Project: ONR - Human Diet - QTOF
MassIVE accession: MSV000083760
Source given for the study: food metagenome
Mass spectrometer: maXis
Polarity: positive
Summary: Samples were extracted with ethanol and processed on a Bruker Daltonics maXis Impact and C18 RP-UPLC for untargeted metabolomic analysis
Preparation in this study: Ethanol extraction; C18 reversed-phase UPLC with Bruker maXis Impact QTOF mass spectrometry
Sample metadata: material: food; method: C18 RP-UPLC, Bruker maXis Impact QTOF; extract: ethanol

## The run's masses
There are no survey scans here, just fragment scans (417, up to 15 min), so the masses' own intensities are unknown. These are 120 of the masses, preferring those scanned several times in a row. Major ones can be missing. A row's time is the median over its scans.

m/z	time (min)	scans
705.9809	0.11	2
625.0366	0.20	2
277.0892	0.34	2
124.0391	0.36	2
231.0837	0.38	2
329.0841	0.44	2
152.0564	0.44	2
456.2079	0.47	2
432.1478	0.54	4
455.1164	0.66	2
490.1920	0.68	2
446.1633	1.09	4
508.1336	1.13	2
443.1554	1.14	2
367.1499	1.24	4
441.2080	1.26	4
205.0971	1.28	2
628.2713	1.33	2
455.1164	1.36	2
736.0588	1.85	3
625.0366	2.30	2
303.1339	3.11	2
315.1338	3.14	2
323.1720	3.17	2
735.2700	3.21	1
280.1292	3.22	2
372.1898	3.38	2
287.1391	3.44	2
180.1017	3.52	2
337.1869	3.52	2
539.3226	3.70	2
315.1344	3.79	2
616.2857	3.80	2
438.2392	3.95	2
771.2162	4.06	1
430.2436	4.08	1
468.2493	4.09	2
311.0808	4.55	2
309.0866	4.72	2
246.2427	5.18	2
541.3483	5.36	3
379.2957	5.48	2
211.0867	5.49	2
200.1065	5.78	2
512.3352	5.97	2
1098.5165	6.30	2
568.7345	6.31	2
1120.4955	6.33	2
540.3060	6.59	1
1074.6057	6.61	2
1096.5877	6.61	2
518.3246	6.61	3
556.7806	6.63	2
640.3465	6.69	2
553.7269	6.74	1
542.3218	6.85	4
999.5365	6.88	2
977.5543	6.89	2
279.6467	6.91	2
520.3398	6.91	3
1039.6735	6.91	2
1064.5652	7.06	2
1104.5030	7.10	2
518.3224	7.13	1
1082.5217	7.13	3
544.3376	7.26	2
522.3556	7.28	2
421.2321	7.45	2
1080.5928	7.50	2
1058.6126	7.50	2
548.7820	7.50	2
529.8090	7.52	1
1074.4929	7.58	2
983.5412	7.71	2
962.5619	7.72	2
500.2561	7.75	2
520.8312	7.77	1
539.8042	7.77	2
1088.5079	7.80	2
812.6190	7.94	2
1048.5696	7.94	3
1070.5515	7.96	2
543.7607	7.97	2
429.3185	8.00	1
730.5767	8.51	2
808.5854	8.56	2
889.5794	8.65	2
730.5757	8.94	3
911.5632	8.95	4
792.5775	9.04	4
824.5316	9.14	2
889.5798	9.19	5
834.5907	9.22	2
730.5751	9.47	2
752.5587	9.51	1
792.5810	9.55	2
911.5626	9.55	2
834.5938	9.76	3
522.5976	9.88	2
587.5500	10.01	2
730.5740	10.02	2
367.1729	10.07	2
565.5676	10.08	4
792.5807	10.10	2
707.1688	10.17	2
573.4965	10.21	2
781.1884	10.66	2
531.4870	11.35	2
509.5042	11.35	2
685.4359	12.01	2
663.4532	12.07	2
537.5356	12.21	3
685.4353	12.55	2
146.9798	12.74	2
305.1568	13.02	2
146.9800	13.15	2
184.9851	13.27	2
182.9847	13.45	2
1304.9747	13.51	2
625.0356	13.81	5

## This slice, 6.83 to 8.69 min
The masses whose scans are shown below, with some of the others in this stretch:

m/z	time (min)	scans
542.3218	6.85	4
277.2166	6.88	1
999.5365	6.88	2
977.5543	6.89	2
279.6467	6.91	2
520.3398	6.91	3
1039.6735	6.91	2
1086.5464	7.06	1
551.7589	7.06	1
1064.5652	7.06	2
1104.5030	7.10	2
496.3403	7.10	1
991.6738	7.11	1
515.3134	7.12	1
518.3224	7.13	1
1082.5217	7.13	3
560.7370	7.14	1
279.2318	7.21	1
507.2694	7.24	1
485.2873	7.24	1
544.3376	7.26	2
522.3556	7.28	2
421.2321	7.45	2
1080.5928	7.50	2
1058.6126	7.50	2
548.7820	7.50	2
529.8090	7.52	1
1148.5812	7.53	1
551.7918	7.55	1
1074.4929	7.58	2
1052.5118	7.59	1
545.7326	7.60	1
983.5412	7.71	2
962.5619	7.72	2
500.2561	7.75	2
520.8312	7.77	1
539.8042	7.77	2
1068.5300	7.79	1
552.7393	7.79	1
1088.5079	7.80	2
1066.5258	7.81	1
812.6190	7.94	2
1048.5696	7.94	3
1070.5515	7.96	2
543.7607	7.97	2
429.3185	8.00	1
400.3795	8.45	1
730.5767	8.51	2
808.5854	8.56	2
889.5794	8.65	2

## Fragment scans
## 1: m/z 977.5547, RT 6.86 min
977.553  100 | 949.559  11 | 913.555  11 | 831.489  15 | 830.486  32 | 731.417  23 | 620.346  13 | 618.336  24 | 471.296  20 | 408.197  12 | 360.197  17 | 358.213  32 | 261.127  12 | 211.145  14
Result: Tentatively Cyclolinopeptide E, CCC(C)C1NC(=O)C(Cc2ccccc2)NC(=O)C(C(C)CC)NC(=O)C2CCCN2C(=O)C(Cc2ccccc2)NC(=O)C(C(C)C)NC(=O)C(C(C)CC)NC(=O)C(CC[S+](C)[O-])NC1=O or a related isomer (C51H76N8O9S, [M+H]+). Likely class: Carboxylic acids and derivatives.
Annotated peaks:
- 977.553 = C51H77N8O9S+ (precursor)
- 949.559 = C50H77N8O8S+ loss of CO

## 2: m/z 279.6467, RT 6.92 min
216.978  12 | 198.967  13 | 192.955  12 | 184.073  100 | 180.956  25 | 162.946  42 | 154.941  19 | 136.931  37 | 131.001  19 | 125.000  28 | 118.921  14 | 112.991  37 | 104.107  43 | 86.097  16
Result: Not annotated.

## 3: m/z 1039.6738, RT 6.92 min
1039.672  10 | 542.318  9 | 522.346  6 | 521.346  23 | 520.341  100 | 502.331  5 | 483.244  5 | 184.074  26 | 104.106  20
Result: Ion formula probably C52H101N2O14P2+. Some main peaks are unassigned, so the spectrum may be mixed.

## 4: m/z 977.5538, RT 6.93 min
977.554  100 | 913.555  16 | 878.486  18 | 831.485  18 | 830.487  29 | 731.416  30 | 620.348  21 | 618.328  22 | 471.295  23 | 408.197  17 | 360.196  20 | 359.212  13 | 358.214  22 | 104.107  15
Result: Tentatively Cyclolinopeptide E, CCC(C)C1NC(=O)C(Cc2ccccc2)NC(=O)C(C(C)CC)NC(=O)C2CCCN2C(=O)C(Cc2ccccc2)NC(=O)C(C(C)C)NC(=O)C(C(C)CC)NC(=O)C(CC[S+](C)[O-])NC1=O or a related isomer (C51H76N8O9S, [M+H]+). Likely class: Carboxylic acids and derivatives.
Annotated peaks:
- 977.554 = C51H77N8O9S+ (precursor)
- 104.107 = C5H14NO+

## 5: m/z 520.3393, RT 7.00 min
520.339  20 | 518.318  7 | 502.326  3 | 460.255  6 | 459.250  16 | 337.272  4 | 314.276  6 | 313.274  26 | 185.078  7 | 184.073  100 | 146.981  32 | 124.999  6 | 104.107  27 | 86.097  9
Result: Tentatively the lipid LPC 18:2 (C26H50NO7P, [M+H]+).
Annotated peaks:
- 520.339 = C26H51NO7P+ (precursor)
- 313.274 = C19H37O3+
- 184.073 = C5H15NO4P+
- 124.999 = C2H6O4P+
- 104.107 = C5H14NO+
- 86.097 = C5H12N+

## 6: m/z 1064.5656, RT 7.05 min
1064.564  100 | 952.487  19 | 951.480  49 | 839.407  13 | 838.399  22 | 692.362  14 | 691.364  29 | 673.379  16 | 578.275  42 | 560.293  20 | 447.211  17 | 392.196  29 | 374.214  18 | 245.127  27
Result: Tentatively Cyclolinopeptide D, CCC(C)C1NC(=O)C(Cc2c[nH]c3ccccc23)NC(=O)C(Cc2ccccc2)NC(=O)C(Cc2ccccc2)NC(=O)C2CCCN2C(=O)C(C(C)CC)NC(=O)C(C(C)CC)NC(=O)C(CC[S+](C)[O-])NC1=O or a related isomer (C57H77N9O9S, [M+H]+). Likely class: Carboxylic acids and derivatives.
Annotated peaks:
- 1064.564 = C57H78N9O9S+ (precursor)
- 838.399 = C49H60NO9S+
- 245.127 = C14H17N2O2+
Possible structures for C57H77N9O9S [M+H]+ (probability):
- Cyclolinopeptide D, CCC(C)C1NC(=O)C(Cc2c[nH]c3ccccc23)NC(=O)C(Cc2ccccc2)NC(=O)C(Cc2ccccc2)NC(=O)C2CCCN2C(=O)C(C(C)CC)NC(=O)C(C(C)CC)NC(=O)C(CC[S+](C)[O-])NC1=O, p=19%
- CCC(C)C1NC(=O)C(Cc2c[nH]c3ccccc23)NC(=O)C(Cc2ccccc2)NC(=O)C(Cc2ccccc2)NC(=O)C2CCCN2C(=O)C(CC(C)C)NC(=O)C(CC(C)C)NC(=O)C(CC[S+](C)[O-])NC1=O, p=15%
- something else, p=66%

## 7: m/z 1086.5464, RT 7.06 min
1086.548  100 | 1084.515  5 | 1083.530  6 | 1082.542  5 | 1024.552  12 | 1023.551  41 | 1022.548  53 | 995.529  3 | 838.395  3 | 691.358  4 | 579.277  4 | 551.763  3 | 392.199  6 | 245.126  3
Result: Comes out with scan 6, and the two masses fit one molecule, C57H77N9O9S, as [M+H]+ there and [M+Na]+ here. That would make the ion C57H77N9NaO9S+.

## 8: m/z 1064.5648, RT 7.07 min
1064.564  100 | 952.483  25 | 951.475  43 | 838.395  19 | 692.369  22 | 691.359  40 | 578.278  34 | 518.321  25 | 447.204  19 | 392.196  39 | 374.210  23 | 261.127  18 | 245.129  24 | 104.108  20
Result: Tentatively Cyclolinopeptide D, CCC(C)C1NC(=O)C(Cc2c[nH]c3ccccc23)NC(=O)C(Cc2ccccc2)NC(=O)C(Cc2ccccc2)NC(=O)C2CCCN2C(=O)C(C(C)CC)NC(=O)C(C(C)CC)NC(=O)C(CC[S+](C)[O-])NC1=O or a related isomer (C57H77N9O9S, [M+H]+). Likely class: Carboxylic acids and derivatives.
Annotated peaks:
- 1064.564 = C57H78N9O9S+ (precursor)
- 952.483 = C51H68N8O8S+•
- 951.475 = C51H67N8O8S+
Possible structures for C57H77N9O9S [M+H]+ (probability):
- Cyclolinopeptide D, CCC(C)C1NC(=O)C(Cc2c[nH]c3ccccc23)NC(=O)C(Cc2ccccc2)NC(=O)C(Cc2ccccc2)NC(=O)C2CCCN2C(=O)C(C(C)CC)NC(=O)C(C(C)CC)NC(=O)C(CC[S+](C)[O-])NC1=O, p=19%
- CCC(C)C1NC(=O)C(Cc2c[nH]c3ccccc23)NC(=O)C(Cc2ccccc2)NC(=O)C(Cc2ccccc2)NC(=O)C2CCCN2C(=O)C(CC(C)C)NC(=O)C(CC(C)C)NC(=O)C(CC[S+](C)[O-])NC1=O, p=15%
- something else, p=66%

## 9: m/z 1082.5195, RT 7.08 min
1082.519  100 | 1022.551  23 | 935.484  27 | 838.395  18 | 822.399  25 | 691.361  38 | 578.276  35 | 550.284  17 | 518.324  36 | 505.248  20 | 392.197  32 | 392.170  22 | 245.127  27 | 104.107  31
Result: C56H76N9O9S2+; most likely C56H75N9O9S2 as [M+H]+. No structure assigned. Likely class: Carboxylic acids and derivatives.
Annotated peaks:
- 1082.519 = C56H76N9O9S2+ (precursor)
- 1022.551 = C55H76N9O8S+ loss of COS
- 245.127 = C14H17N2O2+
- 104.107 = C5H14NO+
Possible structures for C56H75N9O9S2 [M+H]+ (probability):
- CCC(C)C1NC(=O)C(Cc2c[nH]c3ccccc23)NC(=O)C(Cc2ccccc2)NC(=O)C(Cc2ccccc2)NC(=O)C2CCCN2C(=O)C(CC[S+](C)[O-])NC(=O)C(C(C)CC)NC(=O)C(CCSC)NC1=O (in silico), p=15%
- Cyclolinopeptide H, CCC(C)C1NC(=O)C(Cc2c[nH]c3ccccc23)NC(=O)C(Cc2ccccc2)NC(=O)C(Cc2ccccc2)NC(=O)C2CCCN2C(=O)C(CCSC)NC(=O)C(C(C)CC)NC(=O)C(CC[S+](C)[O-])NC1=O, p=6%
- something else, p=79%

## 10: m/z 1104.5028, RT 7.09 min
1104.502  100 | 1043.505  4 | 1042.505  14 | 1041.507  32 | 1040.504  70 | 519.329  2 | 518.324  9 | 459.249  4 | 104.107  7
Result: Comes out with scan 9, and together they fit one molecule, C56H75N9O9S2, as [M+H]+ there and [M+Na]+ here. The ion is then C56H75N9NaO9S2+.

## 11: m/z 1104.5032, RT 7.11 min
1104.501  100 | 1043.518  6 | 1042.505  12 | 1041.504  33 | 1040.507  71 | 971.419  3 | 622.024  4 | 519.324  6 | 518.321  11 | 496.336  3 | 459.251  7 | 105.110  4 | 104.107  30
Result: Comes out with scan 9, and the two masses fit one molecule, C56H75N9O9S2, as [M+H]+ there and [M+Na]+ here. That would make the ion C56H75N9NaO9S2+.
Annotated peaks:
- 1104.501 = C56H75N9NaO9S2+ (precursor)
- 104.107 = C5H14NO+
Possible structures for C56H75N9O9S2 [M+Na]+ (probability):
- CCC(C)C1NC(=O)C(Cc2c[nH]c3ccccc23)NC(=O)C(Cc2ccccc2)NC(=O)C(Cc2ccccc2)NC(=O)C2CCCN2C(=O)C(CCSC)NC(=O)C(CC(C)C)NC(=O)C(CC[S+](C)[O-])NC1=O, p=8%
- CCC(C)C1N=C(O)C(Cc2c[nH]c3ccccc23)N=C(O)C(Cc2ccccc2)N=C(O)C(Cc2ccccc2)N=C(O)C2CCCN2C(=O)C(CC[S+](C)[O-])N=C(O)C(CC(C)C)N=C(O)C(CCSC)N=C1O, p=5%
- Cyclolinopeptide H, CCC(C)C1NC(=O)C(Cc2c[nH]c3ccccc23)NC(=O)C(Cc2ccccc2)NC(=O)C(Cc2ccccc2)NC(=O)C2CCCN2C(=O)C(CCSC)NC(=O)C(C(C)CC)NC(=O)C(CC[S+](C)[O-])NC1=O, p=4%
- something else, p=83%

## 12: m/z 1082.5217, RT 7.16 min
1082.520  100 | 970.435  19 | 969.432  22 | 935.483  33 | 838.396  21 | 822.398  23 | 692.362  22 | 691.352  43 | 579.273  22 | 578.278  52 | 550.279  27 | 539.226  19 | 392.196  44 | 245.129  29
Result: Ion formula C56H76N9O9S2+; adduct and structure open. Likely class: Carboxylic acids and derivatives.
Annotated peaks:
- 1082.520 = C56H76N9O9S2+ (precursor)
- 970.435 = C54H64N7O6S2+
- 969.432 = C50H65N8O8S2+

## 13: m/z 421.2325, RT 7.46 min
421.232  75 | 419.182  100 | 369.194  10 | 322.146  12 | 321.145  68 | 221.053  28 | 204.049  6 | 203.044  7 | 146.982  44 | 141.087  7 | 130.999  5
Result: Ion formula C18H39NaO7P+; adduct and structure open. A better scan would help confirm this.

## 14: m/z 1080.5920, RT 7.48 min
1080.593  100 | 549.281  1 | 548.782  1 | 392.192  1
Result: Ion formula probably C56H83N9NaO9S+. Another ion of the same compound would help confirm this.

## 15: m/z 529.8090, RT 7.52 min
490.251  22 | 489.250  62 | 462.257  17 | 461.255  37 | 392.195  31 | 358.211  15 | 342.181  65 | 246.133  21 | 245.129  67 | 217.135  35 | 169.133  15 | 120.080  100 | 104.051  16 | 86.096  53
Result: Small ions: 120.080 C8H10N+, 86.096 C5H12N+. Possible markers: 120.080 (phenylalanine immonium), 86.096 (leucine or isoleucine immonium).

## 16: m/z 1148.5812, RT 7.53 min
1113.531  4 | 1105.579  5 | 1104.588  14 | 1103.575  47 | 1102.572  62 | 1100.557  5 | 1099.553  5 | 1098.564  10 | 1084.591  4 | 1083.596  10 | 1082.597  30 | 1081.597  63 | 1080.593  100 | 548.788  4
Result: Losses from the precursor: CO2 to 1104.588, CH2O2 to 1102.572.

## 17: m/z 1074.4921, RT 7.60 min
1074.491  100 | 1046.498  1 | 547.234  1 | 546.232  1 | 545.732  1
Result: Ion formula C55H73N9NaO8S2+; adduct and structure open. Another ion of the same compound would help confirm this.

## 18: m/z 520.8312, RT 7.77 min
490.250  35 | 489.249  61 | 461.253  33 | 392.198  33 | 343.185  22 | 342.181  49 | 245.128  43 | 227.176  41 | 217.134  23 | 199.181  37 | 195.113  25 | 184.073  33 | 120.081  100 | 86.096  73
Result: Small ions: 120.081 C8H10N+, 86.096 C5H12N+. Possible markers: 120.081 (phenylalanine immonium).

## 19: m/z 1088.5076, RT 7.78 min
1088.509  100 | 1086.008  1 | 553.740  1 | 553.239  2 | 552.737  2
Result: Ion formula probably C56H75N9NaO8S2+. Another ion of the same compound would help confirm this.

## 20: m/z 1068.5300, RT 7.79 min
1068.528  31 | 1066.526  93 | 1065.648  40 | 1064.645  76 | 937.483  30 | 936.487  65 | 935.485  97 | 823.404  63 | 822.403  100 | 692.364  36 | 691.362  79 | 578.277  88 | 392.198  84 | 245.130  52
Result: C56H76N9O8S2+; most likely C56H75N9O8S2 as [M+H]+. No structure assigned. Likely class: Carboxylic acids and derivatives. What was isolated is the M+2 isotope of that ion.

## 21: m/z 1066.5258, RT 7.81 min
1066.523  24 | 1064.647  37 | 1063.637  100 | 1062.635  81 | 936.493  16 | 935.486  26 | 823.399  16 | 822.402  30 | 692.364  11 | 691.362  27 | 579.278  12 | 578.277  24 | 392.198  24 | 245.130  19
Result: C56H76N9O8S2+; most likely C56H75N9O8S2 as [M+H]+. No structure assigned. Some main peaks are unassigned, so the spectrum may be mixed.

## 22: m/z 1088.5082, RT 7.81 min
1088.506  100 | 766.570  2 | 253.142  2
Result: Appears at about the same time as scan 21, and together they fit one molecule, C56H75N9O8S2, as [M+H]+ there and [M+Na]+ here. So this ion is probably C56H75N9NaO8S2+.

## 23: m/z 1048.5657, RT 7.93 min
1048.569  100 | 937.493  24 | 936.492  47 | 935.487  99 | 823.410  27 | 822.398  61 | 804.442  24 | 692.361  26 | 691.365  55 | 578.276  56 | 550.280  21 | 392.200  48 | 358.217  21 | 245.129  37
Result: Tentatively CCC(C)C1NC(=O)C(Cc2c[nH]c3ccccc23)NC(=O)C(Cc2ccccc2)NC(=O)C(Cc2ccccc2)NC(=O)C2CCCN2C(=O)C(CC(C)C)NC(=O)C(CC(C)C)NC(=O)C(CCSC)NC1=O or a related isomer (C57H77N9O8S, [M+H]+). Likely class: Carboxylic acids and derivatives.
Possible structures for C57H77N9O8S [M+H]+ (probability):
- CCC(C)C1NC(=O)C(Cc2c[nH]c3ccccc23)NC(=O)C(Cc2ccccc2)NC(=O)C(Cc2ccccc2)NC(=O)C2CCCN2C(=O)C(CC(C)C)NC(=O)C(CC(C)C)NC(=O)C(CCSC)NC1=O, p=18%
- CCC(C)C1NC(=O)C(Cc2c[nH]c3ccccc23)NC(=O)C(Cc2ccccc2)NC(=O)C(Cc2ccccc2)NC(=O)C2CCCN2C(=O)C(C(C)CC)NC(=O)C(C(C)CC)NC(=O)C(CCSC)NC1=O (in silico), p=8%
- something else, p=74%

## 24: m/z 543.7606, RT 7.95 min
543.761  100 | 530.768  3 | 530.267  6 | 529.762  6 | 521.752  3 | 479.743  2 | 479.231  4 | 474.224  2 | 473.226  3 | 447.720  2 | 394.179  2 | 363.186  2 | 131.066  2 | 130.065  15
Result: Losses from the precursor: CH2O2 + H2O to 479.743. Small ions: 130.065 C9H8N+. Possible markers: 130.065 (indole methylene).

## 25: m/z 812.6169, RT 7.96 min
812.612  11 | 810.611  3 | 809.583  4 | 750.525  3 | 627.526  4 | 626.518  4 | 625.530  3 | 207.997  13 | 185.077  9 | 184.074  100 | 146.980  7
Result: C46H87NO8P+; most likely C46H86NO8P as [M+H]+. No structure assigned. Likely class: Glycerophospholipids. A better scan would help confirm this.
Annotated peaks:
- 812.612 = C46H87NO8P+ (precursor)
- 184.074 = C5H15NO4P+

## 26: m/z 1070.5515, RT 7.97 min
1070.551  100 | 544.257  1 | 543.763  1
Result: Comes out with scan 23, and the two masses fit one molecule, C57H77N9O8S, as [M+H]+ there and [M+Na]+ here. The ion is then C57H77N9NaO8S+.

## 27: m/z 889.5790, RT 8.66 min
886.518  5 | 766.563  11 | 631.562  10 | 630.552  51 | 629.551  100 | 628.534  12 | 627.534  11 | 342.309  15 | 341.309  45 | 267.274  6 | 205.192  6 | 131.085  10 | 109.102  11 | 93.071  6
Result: Tentatively the lipid PI 38:3 (C47H85O13P, [M+H]+).
Annotated peaks:
- 629.551 = C41H73O4+
- 627.534 = C41H71O4+
- 131.085 = C10H11+
- 109.102 = C8H13+
- 93.071 = C7H9+

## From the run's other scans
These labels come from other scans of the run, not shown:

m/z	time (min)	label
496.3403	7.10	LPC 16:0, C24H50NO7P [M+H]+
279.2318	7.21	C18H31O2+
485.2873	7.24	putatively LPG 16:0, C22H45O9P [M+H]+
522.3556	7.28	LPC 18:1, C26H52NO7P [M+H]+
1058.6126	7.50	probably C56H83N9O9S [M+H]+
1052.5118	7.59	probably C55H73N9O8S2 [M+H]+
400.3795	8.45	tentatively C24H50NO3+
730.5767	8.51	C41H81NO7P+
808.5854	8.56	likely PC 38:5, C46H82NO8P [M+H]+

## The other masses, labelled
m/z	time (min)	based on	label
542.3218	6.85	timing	probably [M+Na]+ of the molecule that gives 520.3398 (tentatively LPC 18:2)
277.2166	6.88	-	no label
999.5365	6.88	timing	probably [M+Na]+ of the molecule that gives 977.5543 (tentatively Cyclolinopeptide E or an isomer)
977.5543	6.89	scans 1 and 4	tentatively Cyclolinopeptide E or an isomer, C51H76N8O9S [M+H]+
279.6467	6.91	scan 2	no label
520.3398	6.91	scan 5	tentatively LPC 18:2, C26H50NO7P [M+H]+
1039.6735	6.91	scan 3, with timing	probably [2M+H]+ of the molecule that gives 520.3398 (tentatively LPC 18:2)
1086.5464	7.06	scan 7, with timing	probably [M+Na]+ of the molecule that gives 1064.5652 (tentatively Cyclolinopeptide D or an isomer)
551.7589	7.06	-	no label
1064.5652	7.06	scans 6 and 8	tentatively Cyclolinopeptide D or an isomer, C57H77N9O9S [M+H]+
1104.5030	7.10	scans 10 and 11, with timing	probably [M+Na]+ of the molecule that gives 1082.5217 (C56H75N9O9S2)
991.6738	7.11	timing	probably [2M+H]+ of the molecule that gives 496.3403 (LPC 16:0)
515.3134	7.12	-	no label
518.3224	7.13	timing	probably [M+Na]+ of the molecule that gives 496.3403 (LPC 16:0)
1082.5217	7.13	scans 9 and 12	probably C56H75N9O9S2 [M+H]+
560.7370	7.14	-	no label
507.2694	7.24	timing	probably [M+Na]+ of the molecule that gives 485.2873 (putatively LPG 16:0)
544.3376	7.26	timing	probably [M+Na]+ of the molecule that gives 522.3556 (LPC 18:1)
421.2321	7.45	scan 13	probably C18H39NaO7P+
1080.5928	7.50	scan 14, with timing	probably [M+Na]+ of the molecule that gives 1058.6126 (C56H83N9O9S)
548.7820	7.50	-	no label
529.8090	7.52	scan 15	no label
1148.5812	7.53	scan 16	no label
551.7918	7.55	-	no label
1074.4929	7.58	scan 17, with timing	probably [M+Na]+ of the molecule that gives 1052.5118 (C55H73N9O8S2)
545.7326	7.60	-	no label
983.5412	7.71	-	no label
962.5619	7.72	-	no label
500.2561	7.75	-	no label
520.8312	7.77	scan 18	no label
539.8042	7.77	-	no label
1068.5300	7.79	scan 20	perhaps an isotope peak of C56H76N9O8S2+
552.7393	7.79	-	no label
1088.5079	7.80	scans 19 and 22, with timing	probably [M+Na]+ of the molecule that gives 1066.5258 (C56H75N9O8S2)
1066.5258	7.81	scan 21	probably C56H75N9O8S2 [M+H]+ (the spectrum may be mixed)
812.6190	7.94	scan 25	probably C46H86NO8P [M+H]+
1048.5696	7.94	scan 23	tentatively CCC(C)C1NC(=O)C(Cc2c[nH]c3ccccc23)NC(=O)C(Cc2ccccc2)NC(=O)C(Cc2ccccc2)NC(=O)C2CCCN2C(=O)C(CC(C)C)NC(=O)C(CC(C)C)NC(=O)C(CCSC)NC1=O or an isomer, C57H77N9O8S [M+H]+
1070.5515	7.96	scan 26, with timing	probably [M+Na]+ of the molecule that gives 1048.5696 (C57H77N9O8S)
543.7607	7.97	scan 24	no label
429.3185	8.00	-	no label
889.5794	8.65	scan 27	tentatively PI 38:3, C47H85O13P [M+H]+

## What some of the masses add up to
- At 6.89 min, 2 masses probably come from one molecule, tentatively Cyclolinopeptide E or an isomer (C51H76N8O9S): 977.5543 [M+H]+ and 999.5365 [M+Na]+.
- At 6.91 min, 3 masses probably come from one molecule, tentatively LPC 18:2 (C26H50NO7P): 520.3398 [M+H]+, 542.3218 [M+Na]+ and 1039.6735 [2M+H]+.
- At 7.06 min, 2 masses probably come from one molecule, tentatively Cyclolinopeptide D or an isomer (C57H77N9O9S): 1064.5652 [M+H]+ and 1086.5464 [M+Na]+.
- At 7.10 min, 3 masses probably come from one molecule, LPC 16:0 (C24H50NO7P): 496.3403 [M+H]+, 518.3224 [M+Na]+ and 991.6738 [2M+H]+.
- At 7.13 min, 2 masses probably come from one molecule, C56H75N9O9S2: 1082.5217 [M+H]+ and 1104.5030 [M+Na]+.
- At 7.24 min, 2 masses probably come from one molecule, putatively LPG 16:0 (C22H45O9P): 485.2873 [M+H]+ and 507.2694 [M+Na]+.
- At 7.28 min, 2 masses probably come from one molecule, LPC 18:1 (C26H52NO7P): 522.3556 [M+H]+ and 544.3376 [M+Na]+.
- At 7.50 min, 2 masses probably come from one molecule, C56H83N9O9S: 1058.6126 [M+H]+ and 1080.5928 [M+Na]+.
- At 7.59 min, 2 masses probably come from one molecule, C55H73N9O8S2: 1052.5118 [M+H]+ and 1074.4929 [M+Na]+.
- At 7.81 min, 2 masses probably come from one molecule, C56H75N9O8S2: 1066.5258 [M+H]+ and 1088.5079 [M+Na]+.
- At 7.94 min, 2 masses probably come from one molecule, tentatively CCC(C)C1NC(=O)C(Cc2c[nH]c3ccccc23)NC(=O)C(Cc2ccccc2)NC(=O)C(Cc2ccccc2)NC(=O)C2CCCN2C(=O)C(CC(C)C)NC(=O)C(CC(C)C)NC(=O)C(CCSC)NC1=O or an isomer (C57H77N9O8S): 1048.5696 [M+H]+ and 1070.5515 [M+Na]+.